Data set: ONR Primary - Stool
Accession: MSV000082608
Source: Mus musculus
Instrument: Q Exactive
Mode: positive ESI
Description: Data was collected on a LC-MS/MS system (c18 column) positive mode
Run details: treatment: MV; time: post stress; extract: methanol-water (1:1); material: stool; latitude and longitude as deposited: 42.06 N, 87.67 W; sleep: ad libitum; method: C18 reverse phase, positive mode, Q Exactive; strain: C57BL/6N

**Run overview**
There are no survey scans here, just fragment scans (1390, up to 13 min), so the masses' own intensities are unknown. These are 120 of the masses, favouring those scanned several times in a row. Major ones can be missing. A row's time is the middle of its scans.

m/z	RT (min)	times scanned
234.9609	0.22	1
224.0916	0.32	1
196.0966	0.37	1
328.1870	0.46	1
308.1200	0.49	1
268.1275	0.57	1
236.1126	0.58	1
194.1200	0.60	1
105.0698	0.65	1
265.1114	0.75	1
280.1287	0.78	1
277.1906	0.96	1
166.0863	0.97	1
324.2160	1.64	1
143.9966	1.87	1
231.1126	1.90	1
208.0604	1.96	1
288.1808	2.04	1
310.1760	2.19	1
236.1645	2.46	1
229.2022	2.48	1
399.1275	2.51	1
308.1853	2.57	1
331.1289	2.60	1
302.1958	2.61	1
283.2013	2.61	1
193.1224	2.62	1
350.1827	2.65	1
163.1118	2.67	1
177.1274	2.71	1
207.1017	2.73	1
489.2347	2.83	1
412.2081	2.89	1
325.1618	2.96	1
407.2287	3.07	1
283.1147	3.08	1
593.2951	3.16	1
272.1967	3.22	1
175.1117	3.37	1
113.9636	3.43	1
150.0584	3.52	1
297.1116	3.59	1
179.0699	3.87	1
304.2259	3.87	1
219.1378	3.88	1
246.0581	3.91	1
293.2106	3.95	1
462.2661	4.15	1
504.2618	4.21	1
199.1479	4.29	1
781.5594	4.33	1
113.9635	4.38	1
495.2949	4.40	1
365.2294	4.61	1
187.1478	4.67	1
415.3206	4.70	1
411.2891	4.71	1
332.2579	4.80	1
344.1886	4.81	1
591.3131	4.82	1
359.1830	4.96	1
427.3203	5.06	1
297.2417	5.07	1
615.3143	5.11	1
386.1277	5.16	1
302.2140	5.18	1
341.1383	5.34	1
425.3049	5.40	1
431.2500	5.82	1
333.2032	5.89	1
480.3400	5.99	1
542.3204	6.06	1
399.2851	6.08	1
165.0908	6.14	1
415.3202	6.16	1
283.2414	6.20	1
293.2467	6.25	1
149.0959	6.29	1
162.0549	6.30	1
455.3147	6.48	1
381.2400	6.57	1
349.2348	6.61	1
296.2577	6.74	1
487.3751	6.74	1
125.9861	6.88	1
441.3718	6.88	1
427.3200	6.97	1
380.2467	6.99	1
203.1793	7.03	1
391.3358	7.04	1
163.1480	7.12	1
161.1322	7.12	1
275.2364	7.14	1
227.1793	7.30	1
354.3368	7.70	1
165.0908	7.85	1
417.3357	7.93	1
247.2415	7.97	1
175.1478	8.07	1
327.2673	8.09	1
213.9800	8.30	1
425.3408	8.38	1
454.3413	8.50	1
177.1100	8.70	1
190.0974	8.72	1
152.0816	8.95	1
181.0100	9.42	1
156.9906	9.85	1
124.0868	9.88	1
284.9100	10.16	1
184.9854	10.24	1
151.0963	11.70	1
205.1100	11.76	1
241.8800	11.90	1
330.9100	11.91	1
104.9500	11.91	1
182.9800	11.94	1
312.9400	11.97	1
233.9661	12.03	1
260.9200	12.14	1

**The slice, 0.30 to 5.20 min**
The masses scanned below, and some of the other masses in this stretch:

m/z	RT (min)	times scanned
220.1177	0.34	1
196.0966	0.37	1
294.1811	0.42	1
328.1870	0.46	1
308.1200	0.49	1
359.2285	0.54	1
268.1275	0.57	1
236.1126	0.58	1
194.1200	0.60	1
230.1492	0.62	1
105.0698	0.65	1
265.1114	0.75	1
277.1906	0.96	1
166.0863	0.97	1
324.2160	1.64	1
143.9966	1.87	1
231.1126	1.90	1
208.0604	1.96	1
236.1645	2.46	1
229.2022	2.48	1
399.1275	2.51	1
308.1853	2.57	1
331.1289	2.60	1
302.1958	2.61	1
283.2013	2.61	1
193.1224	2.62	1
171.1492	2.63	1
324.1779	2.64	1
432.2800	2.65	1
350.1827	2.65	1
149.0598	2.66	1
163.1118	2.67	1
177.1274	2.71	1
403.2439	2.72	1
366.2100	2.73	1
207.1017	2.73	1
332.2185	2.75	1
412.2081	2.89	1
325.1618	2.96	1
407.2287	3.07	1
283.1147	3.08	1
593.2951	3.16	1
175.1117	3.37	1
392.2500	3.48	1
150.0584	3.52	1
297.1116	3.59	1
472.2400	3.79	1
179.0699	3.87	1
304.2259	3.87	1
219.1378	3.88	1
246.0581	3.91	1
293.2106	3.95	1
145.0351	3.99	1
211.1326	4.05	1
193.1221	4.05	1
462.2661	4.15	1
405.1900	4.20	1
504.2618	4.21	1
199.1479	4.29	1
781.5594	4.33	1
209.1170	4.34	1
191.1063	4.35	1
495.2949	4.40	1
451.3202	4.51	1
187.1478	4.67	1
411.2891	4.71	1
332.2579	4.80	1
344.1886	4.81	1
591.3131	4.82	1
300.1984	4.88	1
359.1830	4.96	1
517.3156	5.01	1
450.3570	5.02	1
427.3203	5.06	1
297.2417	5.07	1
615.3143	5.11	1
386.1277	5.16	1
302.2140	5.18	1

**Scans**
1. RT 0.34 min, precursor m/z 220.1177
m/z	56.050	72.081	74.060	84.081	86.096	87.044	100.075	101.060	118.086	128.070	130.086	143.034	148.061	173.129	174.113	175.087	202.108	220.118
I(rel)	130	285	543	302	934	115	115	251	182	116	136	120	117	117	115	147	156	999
Mass differences fit H2O to 202.108. The ion is C10H14N5O+.

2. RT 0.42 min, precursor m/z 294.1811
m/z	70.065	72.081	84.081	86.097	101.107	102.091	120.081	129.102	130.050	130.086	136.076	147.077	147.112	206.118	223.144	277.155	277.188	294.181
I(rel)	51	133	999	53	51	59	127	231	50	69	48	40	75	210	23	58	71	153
Tentatively Lysylphenylalanine, NCCCCC(N)C(=O)NC(Cc1ccccc1)C(=O)O or a related isomer (C15H23N3O3, [M+H]+). Class: Carboxylic acids and derivatives.

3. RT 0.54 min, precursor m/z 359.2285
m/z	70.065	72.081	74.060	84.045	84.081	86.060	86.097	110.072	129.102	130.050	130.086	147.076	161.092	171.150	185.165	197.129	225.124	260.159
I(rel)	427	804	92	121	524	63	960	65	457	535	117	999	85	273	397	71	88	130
Tentatively Leu-Val-Gln, CC(C)CC(N)C(=O)NC(C(=O)NC(CCC(N)=O)C(=O)O)C(C)C or a related isomer (C16H30N4O5, [M+H]+). Class: Polypeptides.

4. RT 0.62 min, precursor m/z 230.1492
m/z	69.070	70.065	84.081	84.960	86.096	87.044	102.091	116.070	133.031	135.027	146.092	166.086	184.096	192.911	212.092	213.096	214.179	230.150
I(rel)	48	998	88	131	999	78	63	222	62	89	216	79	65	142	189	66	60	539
Ion formula probably C10H20N3O3+.

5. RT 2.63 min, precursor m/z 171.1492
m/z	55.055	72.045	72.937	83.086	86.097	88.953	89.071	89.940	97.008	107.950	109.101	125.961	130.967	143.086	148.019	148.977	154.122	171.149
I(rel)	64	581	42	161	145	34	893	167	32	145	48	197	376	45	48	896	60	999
Ion formula probably C9H19N2O+.

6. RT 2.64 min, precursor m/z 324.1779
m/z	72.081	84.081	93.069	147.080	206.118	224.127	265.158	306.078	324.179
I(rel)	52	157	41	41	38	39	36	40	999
Ion formula probably C15H27NNaO5+. A better scan would help confirm this.

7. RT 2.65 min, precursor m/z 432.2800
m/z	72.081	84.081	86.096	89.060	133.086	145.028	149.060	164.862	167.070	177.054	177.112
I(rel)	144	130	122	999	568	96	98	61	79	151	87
Likely Nonaethylene glycol, OCCOCCOCCOCCOCCOCCOCCOCCOCCO (C18H38O10, [M+NH4]+). Class: Organooxygen compounds.
Chance of each structure for C18H38O10 [M+NH4]+:
0.83 Nonaethylene glycol, OCCOCCOCCOCCOCCOCCOCCOCCOCCO
0.17 other

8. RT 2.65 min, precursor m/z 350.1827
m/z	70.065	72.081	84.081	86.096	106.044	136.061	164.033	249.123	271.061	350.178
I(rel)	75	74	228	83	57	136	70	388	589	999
Low-mass fragments fit 86.096 C5H12N+, 84.081 C5H10N+, 72.081 C4H10N+, 70.065 C4H8N+. Commonly read as 84.081 (lysine or pipecolate immonium), though other structures fit. No confident formula. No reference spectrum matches.

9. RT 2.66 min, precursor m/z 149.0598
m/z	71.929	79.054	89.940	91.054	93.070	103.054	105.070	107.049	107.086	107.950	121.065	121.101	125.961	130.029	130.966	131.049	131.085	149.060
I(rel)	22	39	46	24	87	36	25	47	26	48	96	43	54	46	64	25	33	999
Mass differences fit CO to 121.065, C2H2O to 107.049, CO2 to 105.070, CH2O2 to 103.054. Ion formula probably C9H9O2+.

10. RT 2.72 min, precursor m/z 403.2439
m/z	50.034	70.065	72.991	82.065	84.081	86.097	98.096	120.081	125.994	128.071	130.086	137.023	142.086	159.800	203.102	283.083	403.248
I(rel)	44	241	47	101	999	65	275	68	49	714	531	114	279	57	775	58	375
Low-mass fragments fit 142.086 C7H12NO2+, 130.086 C6H12NO2+, 128.071 C6H10NO2+, 98.096 C6H12N+, 84.081 C5H10N+. Commonly read as 84.081 (lysine or pipecolate immonium), though other structures fit. Tentative formulas, best first: C19H35N2O7+ 0.72. If right, neutral C19H34N2O7, [M+H]+. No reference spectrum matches.

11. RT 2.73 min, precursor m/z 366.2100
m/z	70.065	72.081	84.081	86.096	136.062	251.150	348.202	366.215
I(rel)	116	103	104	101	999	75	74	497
Low-mass fragments fit 136.062 C5H6N5+, 86.096 C5H12N+, 84.081 C5H10N+, 72.081 C4H10N+, 70.065 C4H8N+. Commonly read as 136.062 (protonated adenine), though other structures fit. No confident formula. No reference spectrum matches.

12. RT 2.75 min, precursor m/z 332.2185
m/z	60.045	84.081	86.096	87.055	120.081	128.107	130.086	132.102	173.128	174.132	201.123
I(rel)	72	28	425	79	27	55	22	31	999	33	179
Ion C15H30N3O5+, likely [M+H]+ of C15H29N3O5; structure open. Class: Carboxylic acids and derivatives.
Chance of each structure for C15H29N3O5 [M+H]+:
0.16 Ser-Ile-Ile, CCC(C)C(NC(=O)C(NC(=O)C(N)CO)C(C)CC)C(=O)O
0.10 Ser-Ile-Leu, CCC(C)C(NC(=O)C(N)CO)C(=O)NC(CC(C)C)C(=O)O
0.04 Ser-Leu-Leu, CC(C)CC(NC(=O)C(CC(C)C)NC(=O)C(N)CO)C(=O)O
0.04 Ser-Leu-Ile, CCC(C)C(NC(=O)C(CC(C)C)NC(=O)C(N)CO)C(=O)O
0.66 other

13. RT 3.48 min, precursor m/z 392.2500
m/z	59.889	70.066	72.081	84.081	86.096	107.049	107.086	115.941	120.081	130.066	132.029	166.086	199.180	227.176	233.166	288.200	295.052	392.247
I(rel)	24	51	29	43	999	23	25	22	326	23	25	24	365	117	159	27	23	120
Low-mass fragments fit 120.081 C8H10N+, 86.096 C5H12N+, 70.066 C4H8N+. Commonly read as 120.081 (phenylalanine immonium), 86.096 (leucine or isoleucine immonium), though other structures fit. No confident formula. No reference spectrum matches.

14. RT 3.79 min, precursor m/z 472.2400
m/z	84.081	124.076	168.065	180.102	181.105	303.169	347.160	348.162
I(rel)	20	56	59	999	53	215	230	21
Low-mass fragments fit 168.065 C8H10NO3+, 124.076 C7H10NO+. No confident formula. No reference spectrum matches.

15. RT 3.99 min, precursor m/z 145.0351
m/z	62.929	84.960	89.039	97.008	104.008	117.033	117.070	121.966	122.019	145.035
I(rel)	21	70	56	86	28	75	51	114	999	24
No confident formula. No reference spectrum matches.

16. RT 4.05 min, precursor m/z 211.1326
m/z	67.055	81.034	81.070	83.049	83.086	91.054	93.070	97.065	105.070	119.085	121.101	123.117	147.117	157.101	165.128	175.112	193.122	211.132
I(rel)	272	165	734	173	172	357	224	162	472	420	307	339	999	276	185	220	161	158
Mass differences fit 2 H2O to 175.112, CH2O2 to 165.128, 3 H2O to 157.101, CH2O2 + H2O to 147.117. Tentatively the lipid FA 12:2;O2 (C12H20O4, [M+H-H2O]+).

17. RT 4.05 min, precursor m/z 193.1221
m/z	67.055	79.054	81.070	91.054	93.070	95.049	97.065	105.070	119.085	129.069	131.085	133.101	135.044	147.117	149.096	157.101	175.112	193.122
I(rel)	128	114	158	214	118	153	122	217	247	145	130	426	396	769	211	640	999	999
Elutes with scan 16, and the two masses fit one molecule, C12H20O4, as [M+H-H2O]+ there and [M+H-2H2O]+ here. The ion is then C12H17O2+.

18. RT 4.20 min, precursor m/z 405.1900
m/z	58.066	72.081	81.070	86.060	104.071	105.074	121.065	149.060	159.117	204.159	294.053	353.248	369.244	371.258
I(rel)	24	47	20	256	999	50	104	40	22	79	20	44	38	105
Low-mass fragments fit 121.065 C8H9O+, 104.071 C4H10NO2+, 86.060 C4H8NO+. No confident formula. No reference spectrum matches.

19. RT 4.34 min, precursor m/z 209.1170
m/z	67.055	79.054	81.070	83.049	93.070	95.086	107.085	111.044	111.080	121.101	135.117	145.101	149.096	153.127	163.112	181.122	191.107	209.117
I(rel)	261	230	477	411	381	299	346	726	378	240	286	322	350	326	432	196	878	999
The ion is C12H17O3+.

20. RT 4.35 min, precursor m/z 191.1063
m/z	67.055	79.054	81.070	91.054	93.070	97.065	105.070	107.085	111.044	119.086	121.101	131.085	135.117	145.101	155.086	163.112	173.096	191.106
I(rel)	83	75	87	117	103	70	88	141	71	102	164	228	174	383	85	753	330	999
The ion is C12H15O2+.

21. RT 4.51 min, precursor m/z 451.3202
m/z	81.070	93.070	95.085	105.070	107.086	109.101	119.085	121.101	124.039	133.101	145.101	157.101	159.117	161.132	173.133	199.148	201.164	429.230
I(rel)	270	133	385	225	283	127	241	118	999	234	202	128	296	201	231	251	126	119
The ion is C30H43O3+.

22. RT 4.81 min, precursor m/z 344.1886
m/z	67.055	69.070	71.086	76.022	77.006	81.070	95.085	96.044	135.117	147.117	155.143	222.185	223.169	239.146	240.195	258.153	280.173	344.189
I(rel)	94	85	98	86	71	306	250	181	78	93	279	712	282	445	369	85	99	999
Mass differences fit CH2O2 + H2O to 280.173. Ion C17H30NO4S+, likely [M+H]+ of C17H29NO4S; structure open. Class: Carboxylic acids and derivatives.

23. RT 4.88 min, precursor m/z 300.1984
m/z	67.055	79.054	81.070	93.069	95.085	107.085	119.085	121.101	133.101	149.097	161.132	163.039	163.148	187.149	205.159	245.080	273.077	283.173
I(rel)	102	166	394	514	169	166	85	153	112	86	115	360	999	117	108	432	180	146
Mass differences fit NH3 to 283.173. Ion formula probably C16H30NO2S+.

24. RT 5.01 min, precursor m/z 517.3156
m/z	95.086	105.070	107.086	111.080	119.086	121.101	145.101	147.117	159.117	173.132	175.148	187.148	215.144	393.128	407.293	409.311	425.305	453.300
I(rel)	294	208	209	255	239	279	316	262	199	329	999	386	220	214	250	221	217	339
Level 3: related to the [M+H]+ ion of ilexgeninA, CC1CCC2(C(=O)O)CCC3(C)C(=CCC4C5(C)CCC(O)C(C)(C(=O)O)C5CCC43C)C2C1(C)O, with +O -H2 (+13.9793 Da). So [M+H]+ of C30H44O7. The link is tentative.

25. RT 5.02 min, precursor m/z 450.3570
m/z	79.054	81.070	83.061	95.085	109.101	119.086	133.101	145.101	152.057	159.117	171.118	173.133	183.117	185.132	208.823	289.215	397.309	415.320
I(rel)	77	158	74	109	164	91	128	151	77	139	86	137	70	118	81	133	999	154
The ion is C27H48NO4+. Class: Steroids and steroid derivatives.
Chance of each structure for C27H44O4 [M+NH4]+:
0.14 3beta,7alpha-Dihydroxy-5-cholestenoate, CC(CCCC(C)C1CCC2C3C(O)C=C4CC(O)CCC4(C)C3CCC12C)C(=O)O
0.12 Calcitetrol, C=C1C(=CC=C2CCCC3(C)C2CCC3C(C)CCC(O)C(C)(C)O)CC(O)CC1O
0.10 3beta,4beta-dihydroxycholest-5-en-26-oate, CC(CCCC(C)C1CCC2C3CC=C4C(O)C(O)CCC4(C)C3CCC12C)C(=O)O
0.09 CC(C)CC=CC(C)(O)C1CCC2C3C(O)CC4CC(=O)CCC4(C)C3CC(O)C21C
0.55 other

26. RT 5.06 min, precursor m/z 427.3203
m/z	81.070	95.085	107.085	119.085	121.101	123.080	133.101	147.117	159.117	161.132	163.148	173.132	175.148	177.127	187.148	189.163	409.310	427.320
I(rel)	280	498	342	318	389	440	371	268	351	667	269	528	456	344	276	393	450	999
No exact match. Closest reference: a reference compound, CC1(C(=O)O)CCC2(C)CCC3(C)C(=C2C1)CC(=O)C1C2(C)CCC(=O)C(C)(C)C2CCC13C ([M+H]+ 469.3312), shifted by -42.0106 (-C2H2O). Formula C28H42O3, [M+H]+. The scaffold is a hypothesis.

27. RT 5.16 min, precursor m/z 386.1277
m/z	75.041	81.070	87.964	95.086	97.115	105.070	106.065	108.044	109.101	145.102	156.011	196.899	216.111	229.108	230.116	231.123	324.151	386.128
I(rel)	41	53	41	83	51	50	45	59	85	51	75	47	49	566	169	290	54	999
Ion C18H20N5O3S+, likely [M+H]+ of C18H19N5O3S; structure open.
Chance of each structure for C18H19N5O3S [M+H]+:
0.16 Nc1ccc(S(=O)(=O)Nc2nc3ccccc3nc2N2CCOCC2)cc1
0.84 other

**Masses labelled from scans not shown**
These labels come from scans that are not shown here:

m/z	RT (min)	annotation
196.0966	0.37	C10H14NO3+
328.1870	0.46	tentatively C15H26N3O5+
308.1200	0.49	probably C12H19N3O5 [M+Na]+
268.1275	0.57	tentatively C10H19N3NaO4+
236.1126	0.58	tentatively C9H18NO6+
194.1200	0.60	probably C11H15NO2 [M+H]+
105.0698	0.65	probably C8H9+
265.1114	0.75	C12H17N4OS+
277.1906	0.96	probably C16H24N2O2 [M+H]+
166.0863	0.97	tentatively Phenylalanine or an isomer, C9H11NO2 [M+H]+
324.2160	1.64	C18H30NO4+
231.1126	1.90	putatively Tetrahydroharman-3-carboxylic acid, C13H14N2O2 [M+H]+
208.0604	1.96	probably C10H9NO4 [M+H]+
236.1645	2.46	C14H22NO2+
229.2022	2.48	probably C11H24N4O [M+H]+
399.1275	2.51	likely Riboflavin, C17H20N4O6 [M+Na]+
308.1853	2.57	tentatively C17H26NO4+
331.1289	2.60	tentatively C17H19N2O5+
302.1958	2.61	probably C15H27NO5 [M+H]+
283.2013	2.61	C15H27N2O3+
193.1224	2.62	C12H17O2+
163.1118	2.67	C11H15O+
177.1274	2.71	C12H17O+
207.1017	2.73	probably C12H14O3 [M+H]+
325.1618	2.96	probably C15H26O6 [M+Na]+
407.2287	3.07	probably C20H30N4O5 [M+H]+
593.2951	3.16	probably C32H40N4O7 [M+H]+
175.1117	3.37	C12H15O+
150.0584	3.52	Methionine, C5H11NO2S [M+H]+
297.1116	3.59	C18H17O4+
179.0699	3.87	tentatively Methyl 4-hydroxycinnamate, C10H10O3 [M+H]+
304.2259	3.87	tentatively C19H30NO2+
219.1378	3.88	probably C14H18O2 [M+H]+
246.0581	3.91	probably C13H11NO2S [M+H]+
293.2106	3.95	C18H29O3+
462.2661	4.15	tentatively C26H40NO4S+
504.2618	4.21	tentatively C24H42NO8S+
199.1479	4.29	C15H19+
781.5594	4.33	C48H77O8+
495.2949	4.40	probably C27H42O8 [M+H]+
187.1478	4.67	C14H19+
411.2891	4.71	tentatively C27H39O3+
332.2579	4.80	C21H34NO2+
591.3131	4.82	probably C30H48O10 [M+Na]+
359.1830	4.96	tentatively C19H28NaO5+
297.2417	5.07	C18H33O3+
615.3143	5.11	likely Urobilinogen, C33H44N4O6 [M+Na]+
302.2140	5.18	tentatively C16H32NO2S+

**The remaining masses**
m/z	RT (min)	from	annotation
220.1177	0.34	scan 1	probably C10H14N5O+
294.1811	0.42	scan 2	tentatively Lysylphenylalanine or an isomer, C15H23N3O3 [M+H]+
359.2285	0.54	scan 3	tentatively Leu-Val-Gln or an isomer, C16H30N4O5 [M+H]+
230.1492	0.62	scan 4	tentatively C10H20N3O3+
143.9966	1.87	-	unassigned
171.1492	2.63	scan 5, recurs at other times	tentatively C9H19N2O+ (perhaps background, or a peak's tail)
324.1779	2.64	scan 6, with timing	probably [M+Na]+ of the molecule that gives 302.1958 (C15H27NO5)
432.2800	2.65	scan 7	likely Nonaethylene glycol, C18H38O10 [M+NH4]+, usually a lab contaminant
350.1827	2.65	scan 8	unassigned
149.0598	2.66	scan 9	tentatively C9H9O2+
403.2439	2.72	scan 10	unassigned
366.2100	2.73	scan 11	unassigned
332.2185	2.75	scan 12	probably C15H29N3O5 [M+H]+
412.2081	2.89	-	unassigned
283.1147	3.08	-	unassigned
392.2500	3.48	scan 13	unassigned
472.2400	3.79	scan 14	unassigned
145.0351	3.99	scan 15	unassigned
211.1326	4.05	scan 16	tentatively FA 12:2;O2, C12H20O4 [M+H-H2O]+
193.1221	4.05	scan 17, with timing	probably [M+H-2H2O]+ of the molecule that gives 211.1326 (tentatively FA 12:2;O2)
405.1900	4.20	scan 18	unassigned
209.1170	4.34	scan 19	C12H17O3+
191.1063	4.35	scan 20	C12H15O2+
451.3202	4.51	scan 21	C30H43O3+
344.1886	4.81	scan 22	probably C17H29NO4S [M+H]+
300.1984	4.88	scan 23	tentatively C16H30NO2S+
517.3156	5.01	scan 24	probably C30H44O7 [M+H]+
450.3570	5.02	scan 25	C27H48NO4+
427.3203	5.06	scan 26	probably C28H42O3 [M+H]+
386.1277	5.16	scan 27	probably C18H19N5O3S [M+H]+

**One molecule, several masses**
- At 2.61 min, 2 masses probably come from one molecule, C15H27NO5: 302.1958 [M+H]+ and 324.1779 [M+Na]+.
- At 4.05 min, 2 masses probably come from one molecule, tentatively FA 12:2;O2 (C12H20O4): 211.1326 [M+H-H2O]+ and 193.1221 [M+H-2H2O]+.